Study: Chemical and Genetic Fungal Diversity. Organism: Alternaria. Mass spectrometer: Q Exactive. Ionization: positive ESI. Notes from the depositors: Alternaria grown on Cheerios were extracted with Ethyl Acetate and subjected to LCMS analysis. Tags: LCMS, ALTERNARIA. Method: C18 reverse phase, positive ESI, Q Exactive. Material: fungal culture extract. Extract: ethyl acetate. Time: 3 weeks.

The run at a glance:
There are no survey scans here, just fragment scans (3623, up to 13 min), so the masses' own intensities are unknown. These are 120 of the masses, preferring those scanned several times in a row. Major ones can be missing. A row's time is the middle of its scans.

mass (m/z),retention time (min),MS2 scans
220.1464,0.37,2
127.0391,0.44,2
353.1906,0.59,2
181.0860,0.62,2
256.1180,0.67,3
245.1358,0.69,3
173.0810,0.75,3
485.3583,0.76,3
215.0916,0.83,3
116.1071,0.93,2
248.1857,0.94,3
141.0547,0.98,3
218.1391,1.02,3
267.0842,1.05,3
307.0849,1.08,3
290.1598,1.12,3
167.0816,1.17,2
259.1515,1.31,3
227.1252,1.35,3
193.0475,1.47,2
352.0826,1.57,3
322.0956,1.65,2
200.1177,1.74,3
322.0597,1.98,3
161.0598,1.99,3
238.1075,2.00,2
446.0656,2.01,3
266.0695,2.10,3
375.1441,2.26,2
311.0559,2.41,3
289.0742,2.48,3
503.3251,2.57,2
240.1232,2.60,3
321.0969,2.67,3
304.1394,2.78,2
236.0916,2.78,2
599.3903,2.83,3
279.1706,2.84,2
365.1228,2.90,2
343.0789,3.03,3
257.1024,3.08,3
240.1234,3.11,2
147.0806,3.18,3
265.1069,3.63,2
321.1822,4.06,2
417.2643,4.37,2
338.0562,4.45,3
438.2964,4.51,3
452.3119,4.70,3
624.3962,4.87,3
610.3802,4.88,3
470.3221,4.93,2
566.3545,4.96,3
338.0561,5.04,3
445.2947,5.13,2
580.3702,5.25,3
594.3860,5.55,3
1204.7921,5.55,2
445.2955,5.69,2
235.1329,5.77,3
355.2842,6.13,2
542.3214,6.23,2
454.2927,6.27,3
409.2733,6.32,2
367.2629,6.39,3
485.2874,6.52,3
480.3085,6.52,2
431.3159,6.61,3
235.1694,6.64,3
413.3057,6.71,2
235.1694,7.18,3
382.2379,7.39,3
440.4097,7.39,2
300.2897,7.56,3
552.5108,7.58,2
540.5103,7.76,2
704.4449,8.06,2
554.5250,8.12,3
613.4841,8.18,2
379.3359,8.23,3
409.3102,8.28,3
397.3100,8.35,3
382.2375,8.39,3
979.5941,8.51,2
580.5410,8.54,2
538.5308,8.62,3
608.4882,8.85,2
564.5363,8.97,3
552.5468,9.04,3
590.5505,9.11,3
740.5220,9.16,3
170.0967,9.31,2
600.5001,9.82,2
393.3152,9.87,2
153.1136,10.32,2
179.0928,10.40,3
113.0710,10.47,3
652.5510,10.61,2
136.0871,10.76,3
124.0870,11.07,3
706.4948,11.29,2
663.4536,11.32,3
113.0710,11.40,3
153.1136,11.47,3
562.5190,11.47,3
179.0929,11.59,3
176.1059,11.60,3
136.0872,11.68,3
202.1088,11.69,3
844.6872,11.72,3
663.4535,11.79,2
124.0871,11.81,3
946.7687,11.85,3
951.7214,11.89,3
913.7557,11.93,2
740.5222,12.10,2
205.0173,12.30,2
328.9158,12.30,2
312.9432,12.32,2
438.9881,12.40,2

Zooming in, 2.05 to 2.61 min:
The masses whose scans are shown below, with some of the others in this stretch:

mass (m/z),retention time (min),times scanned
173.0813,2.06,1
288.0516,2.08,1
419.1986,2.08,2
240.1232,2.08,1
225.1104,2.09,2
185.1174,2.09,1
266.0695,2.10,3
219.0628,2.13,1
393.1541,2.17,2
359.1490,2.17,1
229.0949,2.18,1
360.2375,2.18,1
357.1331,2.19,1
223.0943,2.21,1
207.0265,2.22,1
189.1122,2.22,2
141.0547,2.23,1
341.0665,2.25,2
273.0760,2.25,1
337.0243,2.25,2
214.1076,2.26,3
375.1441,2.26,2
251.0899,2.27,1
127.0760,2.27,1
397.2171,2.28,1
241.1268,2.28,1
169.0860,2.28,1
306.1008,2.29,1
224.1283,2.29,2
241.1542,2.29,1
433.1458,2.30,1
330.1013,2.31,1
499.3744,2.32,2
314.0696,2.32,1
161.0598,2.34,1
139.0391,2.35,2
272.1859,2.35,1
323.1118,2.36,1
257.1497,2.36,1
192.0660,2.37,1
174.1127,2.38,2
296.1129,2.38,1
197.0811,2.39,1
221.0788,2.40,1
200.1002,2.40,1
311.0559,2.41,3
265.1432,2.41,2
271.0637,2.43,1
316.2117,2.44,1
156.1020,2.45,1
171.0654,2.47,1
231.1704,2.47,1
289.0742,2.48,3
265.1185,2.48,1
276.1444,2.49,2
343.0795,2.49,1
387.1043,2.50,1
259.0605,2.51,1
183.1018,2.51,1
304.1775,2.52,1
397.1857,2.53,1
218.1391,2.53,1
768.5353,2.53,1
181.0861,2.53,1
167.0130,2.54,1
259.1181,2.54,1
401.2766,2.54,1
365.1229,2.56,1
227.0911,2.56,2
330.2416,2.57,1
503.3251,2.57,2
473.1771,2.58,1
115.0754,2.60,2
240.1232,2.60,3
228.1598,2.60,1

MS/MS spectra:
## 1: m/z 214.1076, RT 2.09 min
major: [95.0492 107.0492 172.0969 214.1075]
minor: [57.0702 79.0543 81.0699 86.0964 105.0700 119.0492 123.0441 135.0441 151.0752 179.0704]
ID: Ion formula C10H16NO4+; adduct and structure open.
Assigned peaks:
  214.1075 = C10H16NO4+ precursor
  179.0704 = C10H11O3+ loss of H2O + NH3
  172.0969 = C8H14NO3+ loss of C2H2O
  151.0752 = C9H11O2+ loss of CH5NO2
  135.0441 = C8H7O2+
  123.0441 = C7H7O2+ loss of C3H9NO2
  119.0492 = C8H7O+
  107.0492 = C7H7O+
  105.0700 = C8H9+
  95.0492 = C6H7O+
  81.0699 = C6H9+
  79.0543 = C6H7+
  57.0702 = C4H9+

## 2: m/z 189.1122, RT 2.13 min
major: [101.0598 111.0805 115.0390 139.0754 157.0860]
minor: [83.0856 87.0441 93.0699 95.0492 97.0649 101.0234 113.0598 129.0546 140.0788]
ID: Ion formula C9H17O4+; adduct and structure open.
Assigned peaks:
  157.0860 = C8H13O3+ loss of CH4O
  139.0754 = C8H11O2+
  129.0546 = C6H9O3+ loss of C3H8O
  115.0390 = C5H7O3+ loss of C4H10O
  113.0598 = C6H9O2+ loss of C3H8O2
  111.0805 = C7H11O+ loss of C2H6O3
  101.0598 = C5H9O2+ loss of C4H8O2
  101.0234 = C4H5O3+ loss of C5H12O
  97.0649 = C6H9O+ loss of C3H8O3
  95.0492 = C6H7O+
  93.0699 = C7H9+
  87.0441 = C4H7O2+
  83.0856 = C6H11+

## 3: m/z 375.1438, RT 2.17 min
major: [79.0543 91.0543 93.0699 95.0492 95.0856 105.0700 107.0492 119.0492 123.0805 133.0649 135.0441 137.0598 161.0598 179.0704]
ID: Ion formula probably C20H23O7+.
Assigned peaks:
  179.0704 = C10H11O3+
  161.0598 = C10H9O2+
  137.0598 = C8H9O2+
  135.0441 = C8H7O2+
  133.0649 = C9H9O+
  123.0805 = C8H11O+
  119.0492 = C8H7O+
  107.0492 = C7H7O+
  105.0700 = C8H9+
  95.0856 = C7H11+
  95.0492 = C6H7O+
  93.0699 = C7H9+
  91.0543 = C7H7+
  79.0543 = C6H7+

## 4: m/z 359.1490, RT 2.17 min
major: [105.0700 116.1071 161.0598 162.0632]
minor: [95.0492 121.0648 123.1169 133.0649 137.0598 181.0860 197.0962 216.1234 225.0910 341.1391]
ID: Ion formula probably C20H23O6+.
Assigned peaks:
  341.1391 = C20H21O5+ loss of H2O
  225.0910 = C15H13O2+
  197.0962 = C14H13O+
  181.0860 = C10H13O3+
  161.0598 = C10H9O2+
  137.0598 = C8H9O2+
  133.0649 = C9H9O+
  123.1169 = C9H15+
  121.0648 = C8H9O+
  105.0700 = C8H9+
  95.0492 = C6H7O+

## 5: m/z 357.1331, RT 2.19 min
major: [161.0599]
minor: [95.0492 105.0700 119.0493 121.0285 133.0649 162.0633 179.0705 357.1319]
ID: Ion formula C20H21O6+; adduct and structure open.
Assigned peaks:
  357.1319 = C20H21O6+ precursor
  179.0705 = C10H11O3+
  161.0599 = C10H9O2+
  133.0649 = C9H9O+
  119.0493 = C8H7O+
  105.0700 = C8H9+
  95.0492 = C6H7O+

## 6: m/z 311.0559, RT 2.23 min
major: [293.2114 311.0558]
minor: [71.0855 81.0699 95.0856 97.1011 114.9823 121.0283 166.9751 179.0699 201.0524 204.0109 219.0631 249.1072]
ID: Likely formula C12H16O6S ([M+Na]+, ion C12H16NaO6S+). Another ion of the same compound would help confirm this.
Assigned peaks:
  311.0558 = C12H16NaO6S+ precursor
  219.0631 = C10H12NaO4+ loss of C2H4O2S
  201.0524 = C10H10NaO3+
  179.0699 = C10H11O3+
  121.0283 = C7H5O2+
  114.9823 = C2H4NaO2S+
  97.1011 = C7H13+
  95.0856 = C7H11+
  81.0699 = C6H9+
  71.0855 = C5H11+

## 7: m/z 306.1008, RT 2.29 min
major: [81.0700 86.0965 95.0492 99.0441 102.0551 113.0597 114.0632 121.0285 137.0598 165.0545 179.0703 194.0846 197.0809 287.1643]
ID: Ion formula C12H20NO6S+; adduct and structure open.
Assigned peaks:
  197.0809 = C10H13O4+
  194.0846 = C7H16NO3S+
  179.0703 = C10H11O3+
  165.0545 = C9H9O3+
  137.0598 = C8H9O2+
  121.0285 = C7H5O2+
  113.0597 = C6H9O2+
  99.0441 = C5H7O2+
  95.0492 = C6H7O+
  81.0700 = C6H9+

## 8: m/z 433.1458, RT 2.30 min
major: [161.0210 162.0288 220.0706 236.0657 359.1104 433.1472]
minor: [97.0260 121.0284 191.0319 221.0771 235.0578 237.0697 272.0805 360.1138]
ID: Likely formula C20H26O9 ([M+Na]+, ion C20H26NaO9+).
Assigned peaks:
  433.1472 = C20H26NaO9+ precursor
  359.1104 = C17H20NaO7+ loss of C3H6O2
  236.0657 = C10H13NaO5+•
  235.0578 = C10H12NaO5+
  220.0706 = C10H13NaO4+•
  191.0319 = C8H8NaO4+
  162.0288 = C7H7NaO3+•
  161.0210 = C7H6NaO3+
  121.0284 = C7H5O2+
  97.0260 = C3H6NaO2+

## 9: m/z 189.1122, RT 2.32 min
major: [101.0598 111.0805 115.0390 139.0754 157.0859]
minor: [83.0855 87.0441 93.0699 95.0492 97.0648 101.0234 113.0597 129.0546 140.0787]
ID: Ion formula C9H17O4+; adduct and structure open.
Assigned peaks:
  157.0859 = C8H13O3+ loss of CH4O
  139.0754 = C8H11O2+
  129.0546 = C6H9O3+ loss of C3H8O
  115.0390 = C5H7O3+ loss of C4H10O
  113.0597 = C6H9O2+ loss of C3H8O2
  111.0805 = C7H11O+ loss of C2H6O3
  101.0598 = C5H9O2+ loss of C4H8O2
  101.0234 = C4H5O3+ loss of C5H12O
  97.0648 = C6H9O+ loss of C3H8O3
  95.0492 = C6H7O+
  93.0699 = C7H9+
  87.0441 = C4H7O2+
  83.0855 = C6H11+

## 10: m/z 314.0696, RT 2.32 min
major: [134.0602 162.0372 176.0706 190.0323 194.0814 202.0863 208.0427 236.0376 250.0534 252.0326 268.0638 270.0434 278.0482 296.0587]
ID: Likely formula C13H15NO6S ([M+H]+, ion C13H16NO6S+).
Assigned peaks:
  296.0587 = C13H14NO5S+ loss of H2O
  278.0482 = C13H12NO4S+ loss of 2 H2O
  270.0434 = C11H12NO5S+ loss of C2H4O
  268.0638 = C12H14NO4S+ loss of CH2O2
  252.0326 = C11H10NO4S+ loss of C2H6O2
  250.0534 = C12H12NO3S+ loss of CH2O2 + H2O
  236.0376 = C11H10NO3S+ loss of C2H6O3
  208.0427 = C10H10NO2S+
  202.0863 = C12H12NO2+
  194.0814 = C10H12NO3+
  190.0323 = C10H8NOS+
  176.0706 = C10H10NO2+
  162.0372 = C9H8NS+
  134.0602 = C8H8NO+

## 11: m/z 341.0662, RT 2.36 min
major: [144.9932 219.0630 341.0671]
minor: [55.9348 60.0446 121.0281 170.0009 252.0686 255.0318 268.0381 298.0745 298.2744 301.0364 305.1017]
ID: Likely formula C13H18O7S ([M+Na]+, ion C13H18NaO7S+). A better scan would help confirm this.
Assigned peaks:
  341.0671 = C13H18NaO7S+ precursor
  301.0364 = C10H14NaO7S+ loss of C3H4
  268.0381 = C10H13NaO5S+•
  255.0318 = C11H11O5S+
  219.0630 = C10H12NaO4+
  144.9932 = C3H6NaO3S+
  121.0281 = C7H5O2+

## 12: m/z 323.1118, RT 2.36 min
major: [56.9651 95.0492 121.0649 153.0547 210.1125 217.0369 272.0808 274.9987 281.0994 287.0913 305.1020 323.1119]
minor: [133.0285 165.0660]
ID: Mass differences fit H2O to 305.1020, 2 H2O to 287.0913. Low-mass fragments fit 153.0547 C8H9O3+, 121.0649 C8H9O+, 95.0492 C6H7O+.

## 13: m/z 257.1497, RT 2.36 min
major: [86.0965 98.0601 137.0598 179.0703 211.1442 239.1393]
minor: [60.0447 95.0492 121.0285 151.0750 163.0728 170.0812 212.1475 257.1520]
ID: Likely formula C12H20N2O4 ([M+H]+, ion C12H21N2O4+). Likely class: Carboxylic acids and derivatives.
Assigned peaks:
  257.1520 = C12H21N2O4+ precursor
  239.1393 = C12H19N2O3+ loss of H2O
  211.1442 = C11H19N2O2+ loss of CH2O2
  179.0703 = C10H11O3+
  170.0812 = C8H12NO3+ loss of C4H9NO
  151.0750 = C9H11O2+
  137.0598 = C8H9O2+
  121.0285 = C7H5O2+
  98.0601 = C5H8NO+
  95.0492 = C6H7O+
  86.0965 = C5H12N+
  60.0447 = C2H6NO+

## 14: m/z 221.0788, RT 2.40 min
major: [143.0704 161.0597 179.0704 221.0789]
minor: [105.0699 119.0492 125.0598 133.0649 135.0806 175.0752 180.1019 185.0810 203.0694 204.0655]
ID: Likely formula C10H14O4 ([M+Na]+, ion C10H14NaO4+). A better scan would help confirm this.
Assigned peaks:
  221.0789 = C10H14NaO4+ precursor
  185.0810 = C9H13O4+ loss of CHNa
  179.0704 = C10H11O3+
  161.0597 = C10H9O2+
  143.0704 = C7H11O3+ loss of C3H3NaO
  135.0806 = C9H11O+ loss of CH3NaO3
  133.0649 = C9H9O+
  125.0598 = C7H9O2+ loss of C3H5NaO2
  119.0492 = C8H7O+
  105.0699 = C8H9+

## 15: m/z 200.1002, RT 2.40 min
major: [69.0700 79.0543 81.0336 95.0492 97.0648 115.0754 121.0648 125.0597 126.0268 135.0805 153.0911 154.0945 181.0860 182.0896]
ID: Likely formula C10H14O4 ([M+H]+, ion C10H15O4+). What was isolated is the M+1 isotope of that ion.

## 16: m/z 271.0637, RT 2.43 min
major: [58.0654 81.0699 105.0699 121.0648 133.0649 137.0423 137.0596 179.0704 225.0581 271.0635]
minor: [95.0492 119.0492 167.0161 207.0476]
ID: Ion formula C12H15O5S+; adduct and structure open.
Assigned peaks:
  271.0635 = C12H15O5S+ precursor
  225.0581 = C11H13O3S+ loss of CH2O2
  207.0476 = C11H11O2S+ loss of CH2O2 + H2O
  179.0704 = C10H11O3+ loss of C2H4O2S
  167.0161 = C8H7O2S+
  137.0596 = C8H9O2+
  137.0423 = C8H9S+
  133.0649 = C9H9O+
  121.0648 = C8H9O+
  119.0492 = C8H7O+
  105.0699 = C8H9+
  95.0492 = C6H7O+
  81.0699 = C6H9+

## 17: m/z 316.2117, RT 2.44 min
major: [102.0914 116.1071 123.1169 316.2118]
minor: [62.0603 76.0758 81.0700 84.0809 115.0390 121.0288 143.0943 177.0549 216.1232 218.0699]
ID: [M+H]+ of C16H29NO5; a weak lead is COC(=O)CCC(=O)OCCN1C(C)(C)CC(O)CC1(C)C or something close to it.
Ranked candidates for C16H29NO5 [M+H]+:
  COC(=O)CCC(=O)OCCN1C(C)(C)CC(O)CC1(C)C: 0.20
  C=C(CC(=O)OC)OOCCN1C(C)(C)CC(O)CC1(C)C: 0.06
  COC(=O)CCC(=O)OCCN1C(C)(C)CCC(O)C1(C)C: 0.05
  COC(=O)CCC(=O)OC1CC(C)(C)N(CCO)C(C)(C)C1 (in silico): 0.03
  none of these: 0.66
Assigned peaks:
  316.2118 = C16H30NO5+ precursor
  216.1232 = C10H18NO4+
  123.1169 = C9H15+
  121.0288 = C7H5O2+
  116.1071 = C6H14NO+
  115.0390 = C5H7O3+
  102.0914 = C5H12NO+
  84.0809 = C5H10N+
  81.0700 = C6H9+
  76.0758 = C3H10NO+
  62.0603 = C2H8NO+

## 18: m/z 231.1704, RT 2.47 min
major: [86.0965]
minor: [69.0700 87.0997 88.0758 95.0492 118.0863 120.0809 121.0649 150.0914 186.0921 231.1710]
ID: [M+H]+ of C11H22N2O3; a weak lead is H-Ile-Val-OH, CCC(C)C(N)C(=O)NC(C(=O)O)C(C)C or something close to it. Likely class: Carboxylic acids and derivatives.
Ranked candidates for C11H22N2O3 [M+H]+:
  H-Ile-Val-OH, CCC(C)C(N)C(=O)NC(C(=O)O)C(C)C: 0.24
  Leucylvaline, CC(C)CC(N)C(=O)NC(C(=O)O)C(C)C: 0.06
  none of these: 0.70
Assigned peaks:
  231.1710 = C11H23N2O3+ precursor
  121.0649 = C8H9O+
  120.0809 = C8H10N+
  118.0863 = C5H12NO2+
  95.0492 = C6H7O+
  88.0758 = C4H10NO+
  86.0965 = C5H12N+
  69.0700 = C5H9+

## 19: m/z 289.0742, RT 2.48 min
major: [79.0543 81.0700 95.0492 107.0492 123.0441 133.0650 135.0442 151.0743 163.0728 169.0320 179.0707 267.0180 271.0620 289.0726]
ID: This mass peaks at the same time as that of scan 6, and the two masses fit one molecule, C12H16O6S, as [M+Na]+ there and [M+H]+ here. From this scan alone: Low-mass fragments fit 123.0441 C7H7O2+, 107.0492 C7H7O+, 95.0492 C6H7O+, 81.0700 C6H9+, 79.0543 C6H7+.

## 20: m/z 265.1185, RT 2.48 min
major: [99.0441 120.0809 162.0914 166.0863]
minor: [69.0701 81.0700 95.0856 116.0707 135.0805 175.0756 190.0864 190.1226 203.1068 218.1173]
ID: Likely formula C13H16N2O4 ([M+H]+, ion C13H17N2O4+). Likely class: Carboxylic acids and derivatives.
Ranked candidates for C13H16N2O4 [M+H]+:
  2-[[(2S)-2-acetamido-3-phenylpropanoyl]amino]acetic acid, CC(=O)NC(Cc1ccccc1)C(=O)NCC(=O)O: 0.19
  2-[(2-acetamidoacetyl)amino]-3-phenylpropanoic acid, CC(=O)NCC(=O)NC(Cc1ccccc1)C(=O)O: 0.06
  none of these: 0.75
Assigned peaks:
  190.1226 = C12H16NO+ loss of CHNO3
  190.0864 = C11H12NO2+ loss of C2H5NO2
  175.0756 = C11H11O2+ loss of C2H6N2O2
  166.0863 = C9H12NO2+ loss of C4H5NO2
  162.0914 = C10H12NO+
  135.0805 = C9H11O+
  120.0809 = C8H10N+
  116.0707 = C5H10NO2+
  99.0441 = C5H7O2+
  95.0856 = C7H11+
  81.0700 = C6H9+
  69.0701 = C5H9+

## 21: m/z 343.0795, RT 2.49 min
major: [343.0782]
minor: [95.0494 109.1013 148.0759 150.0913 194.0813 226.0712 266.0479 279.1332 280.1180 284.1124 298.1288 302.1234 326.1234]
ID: Low-mass fragments fit 150.0913 C9H12NO+, 109.1013 C8H13+, 95.0494 C6H7O+.

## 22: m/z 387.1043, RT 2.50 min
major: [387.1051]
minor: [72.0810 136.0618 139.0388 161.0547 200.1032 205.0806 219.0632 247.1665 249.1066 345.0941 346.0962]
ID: Ion formula probably C18H20NaO8+. Another ion of the same compound would help confirm this.

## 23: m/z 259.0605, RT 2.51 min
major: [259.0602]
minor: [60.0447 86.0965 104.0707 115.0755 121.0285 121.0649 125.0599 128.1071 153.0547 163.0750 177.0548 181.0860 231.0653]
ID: Mass differences fit CO to 231.0653. Low-mass fragments fit 153.0547 C8H9O3+, 121.0649 C8H9O+, 104.0707 C4H10NO2+, 60.0447 C2H6NO+.

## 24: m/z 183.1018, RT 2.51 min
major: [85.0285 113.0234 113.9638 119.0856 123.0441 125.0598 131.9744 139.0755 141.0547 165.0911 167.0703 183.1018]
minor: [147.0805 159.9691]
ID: Likely formula C10H14O3 ([M+H]+, ion C10H15O3+).
Assigned peaks:
  183.1018 = C10H15O3+ precursor
  167.0703 = C9H11O3+ loss of CH4
  165.0911 = C10H13O2+ loss of H2O
  147.0805 = C10H11O+ loss of 2 H2O
  141.0547 = C7H9O3+ loss of C3H6
  139.0755 = C8H11O2+ loss of C2H4O
  125.0598 = C7H9O2+ loss of C3H6O
  123.0441 = C7H7O2+ loss of C3H8O
  119.0856 = C9H11+ loss of CH2O2 + H2O
  113.0234 = C5H5O3+ loss of C5H10
  85.0285 = C4H5O2+ loss of C6H10O

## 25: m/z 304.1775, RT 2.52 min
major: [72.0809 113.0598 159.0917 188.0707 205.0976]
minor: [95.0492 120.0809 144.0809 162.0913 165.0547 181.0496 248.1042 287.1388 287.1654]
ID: Low-mass fragments fit 159.0917 C10H11N2+, 144.0809 C10H10N+, 120.0809 C8H10N+, 113.0598 C6H9O2+, 95.0492 C6H7O+, 72.0809 C4H10N+.

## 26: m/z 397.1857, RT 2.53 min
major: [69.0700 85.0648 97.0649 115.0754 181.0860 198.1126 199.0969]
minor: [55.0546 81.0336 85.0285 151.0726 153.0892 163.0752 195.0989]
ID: Ion formula C20H29O8+; adduct and structure open.
Assigned peaks:
  199.0969 = C10H15O4+
  181.0860 = C10H13O3+
  163.0752 = C10H11O2+
  115.0754 = C6H11O2+
  97.0649 = C6H9O+
  85.0648 = C5H9O+
  85.0285 = C4H5O2+
  81.0336 = C5H5O+
  69.0700 = C5H9+
  55.0546 = C4H7+

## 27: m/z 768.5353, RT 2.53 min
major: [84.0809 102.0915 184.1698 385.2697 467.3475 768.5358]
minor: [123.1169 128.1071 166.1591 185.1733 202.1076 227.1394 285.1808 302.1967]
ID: Low-mass fragments fit 166.1591 C11H20N+, 128.1071 C7H14NO+, 123.1169 C9H15+, 102.0915 C5H12NO+, 84.0809 C5H10N+.

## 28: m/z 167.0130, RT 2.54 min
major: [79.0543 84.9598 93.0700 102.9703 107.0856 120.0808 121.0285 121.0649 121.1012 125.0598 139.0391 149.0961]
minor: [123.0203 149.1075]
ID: Likely inorganic or metal-containing ion. A better scan would help confirm this.

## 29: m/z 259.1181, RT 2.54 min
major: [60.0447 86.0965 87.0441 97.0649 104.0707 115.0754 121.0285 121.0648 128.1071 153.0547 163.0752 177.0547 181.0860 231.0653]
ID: Mass differences fit C6H10O5 to 97.0649. Low-mass fragments fit 153.0547 C8H9O3+, 128.1071 C7H14NO+, 121.0648 C8H9O+, 115.0754 C6H11O2+, 104.0707 C4H10NO2+, 97.0649 C6H9O+, 87.0441 C4H7O2+, 86.0965 C5H12N+, 60.0447 C2H6NO+.

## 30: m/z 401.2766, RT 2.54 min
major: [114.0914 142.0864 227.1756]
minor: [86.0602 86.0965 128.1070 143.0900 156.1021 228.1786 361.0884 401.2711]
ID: Ion formula probably C19H37N4O5+. Another ion of the same compound would help confirm this.
Assigned peaks:
  227.1756 = C12H23N2O2+
  142.0864 = C7H12NO2+
  114.0914 = C6H12NO+
  86.0965 = C5H12N+

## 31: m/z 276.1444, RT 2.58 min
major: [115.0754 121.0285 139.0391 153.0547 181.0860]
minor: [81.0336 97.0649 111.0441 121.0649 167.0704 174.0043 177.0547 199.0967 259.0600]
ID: Likely formula C12H18O6 ([M+NH4]+, ion C12H22NO6+).
Assigned peaks:
  199.0967 = C10H15O4+ loss of C2H7NO2
  181.0860 = C10H13O3+
  177.0547 = C10H9O3+
  167.0704 = C9H11O3+
  139.0391 = C7H7O3+
  121.0649 = C8H9O+
  121.0285 = C7H5O2+
  115.0754 = C6H11O2+
  111.0441 = C6H7O2+
  97.0649 = C6H9O+
  81.0336 = C5H5O+

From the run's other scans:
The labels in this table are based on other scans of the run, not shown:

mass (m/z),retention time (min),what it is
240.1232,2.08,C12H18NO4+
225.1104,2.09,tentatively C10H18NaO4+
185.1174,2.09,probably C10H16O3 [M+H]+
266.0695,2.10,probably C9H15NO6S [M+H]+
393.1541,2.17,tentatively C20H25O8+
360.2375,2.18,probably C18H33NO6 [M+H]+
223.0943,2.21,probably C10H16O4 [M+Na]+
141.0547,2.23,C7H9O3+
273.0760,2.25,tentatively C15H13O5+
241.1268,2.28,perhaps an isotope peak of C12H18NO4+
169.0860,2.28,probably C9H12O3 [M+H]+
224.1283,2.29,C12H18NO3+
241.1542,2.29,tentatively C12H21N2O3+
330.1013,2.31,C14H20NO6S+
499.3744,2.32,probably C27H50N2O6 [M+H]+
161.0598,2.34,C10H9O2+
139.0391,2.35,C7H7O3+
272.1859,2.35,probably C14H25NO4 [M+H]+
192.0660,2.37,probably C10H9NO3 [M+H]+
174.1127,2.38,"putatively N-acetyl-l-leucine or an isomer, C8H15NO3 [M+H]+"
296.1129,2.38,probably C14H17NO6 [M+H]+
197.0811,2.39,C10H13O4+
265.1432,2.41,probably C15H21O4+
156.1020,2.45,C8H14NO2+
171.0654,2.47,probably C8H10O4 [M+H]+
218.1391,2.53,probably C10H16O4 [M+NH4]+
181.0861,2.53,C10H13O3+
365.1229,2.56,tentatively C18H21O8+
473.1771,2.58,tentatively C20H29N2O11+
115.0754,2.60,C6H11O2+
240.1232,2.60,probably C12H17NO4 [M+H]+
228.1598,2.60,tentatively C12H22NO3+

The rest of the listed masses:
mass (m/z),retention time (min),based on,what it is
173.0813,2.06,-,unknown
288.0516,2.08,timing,probably [M+Na]+ of the molecule that gives 266.0695 (C9H15NO6S)
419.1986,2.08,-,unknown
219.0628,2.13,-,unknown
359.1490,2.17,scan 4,tentatively C20H23O6+
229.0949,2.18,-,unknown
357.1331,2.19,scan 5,C20H21O6+
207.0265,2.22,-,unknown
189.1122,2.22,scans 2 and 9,C9H17O4+
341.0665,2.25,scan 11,probably C13H18O7S [M+Na]+
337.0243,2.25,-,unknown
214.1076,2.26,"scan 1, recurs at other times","C10H16NO4+ (perhaps background, or a peak's tail)"
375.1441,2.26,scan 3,tentatively C20H23O7+
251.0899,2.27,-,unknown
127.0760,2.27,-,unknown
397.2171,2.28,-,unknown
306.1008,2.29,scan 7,C12H20NO6S+
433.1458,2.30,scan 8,probably C20H26O9 [M+Na]+
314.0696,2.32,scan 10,probably C13H15NO6S [M+H]+
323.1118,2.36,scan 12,unknown
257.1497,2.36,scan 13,probably C12H20N2O4 [M+H]+
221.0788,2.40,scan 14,probably C10H14O4 [M+Na]+
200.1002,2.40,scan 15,perhaps an isotope peak of C10H15O4+
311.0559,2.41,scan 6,probably C12H16O6S [M+Na]+
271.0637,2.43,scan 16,C12H15O5S+
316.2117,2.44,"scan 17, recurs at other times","tentatively COC(=O)CCC(=O)OCCN1C(C)(C)CC(O)CC1(C)C or an isomer, C16H29NO5 [M+H]+, usually a lab contaminant (perhaps background, or a peak's tail)"
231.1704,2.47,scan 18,"tentatively H-Ile-Val-OH or an isomer, C11H22N2O3 [M+H]+"
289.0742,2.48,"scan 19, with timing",probably [M+H]+ of the molecule that gives 311.0559 (C12H16O6S)
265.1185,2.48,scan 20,probably C13H16N2O4 [M+H]+
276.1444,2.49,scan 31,probably C12H18O6 [M+NH4]+
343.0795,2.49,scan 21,unknown
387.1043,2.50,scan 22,tentatively C18H20NaO8+
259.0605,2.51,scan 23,unknown
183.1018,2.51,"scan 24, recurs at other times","probably C10H14O3 [M+H]+ (perhaps background, or a peak's tail)"
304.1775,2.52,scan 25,unknown
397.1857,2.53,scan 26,C20H29O8+
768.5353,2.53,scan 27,unknown
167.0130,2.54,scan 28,probably an inorganic or metal-containing ion
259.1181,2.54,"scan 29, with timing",probably [M+H]+ of the molecule that gives 276.1444 (C12H18O6)
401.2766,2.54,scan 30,tentatively C19H37N4O5+
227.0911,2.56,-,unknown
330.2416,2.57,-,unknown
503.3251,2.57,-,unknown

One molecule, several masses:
- At 2.10 min, 2 masses probably come from one molecule, C9H15NO6S: 266.0695 [M+H]+ and 288.0516 [M+Na]+.
- At 2.41 min, 2 masses probably come from one molecule, C12H16O6S: 311.0559 [M+Na]+ and 289.0742 [M+H]+.
- At 2.49 min, 2 masses probably come from one molecule, C12H18O6: 276.1444 [M+NH4]+ and 259.1181 [M+H]+.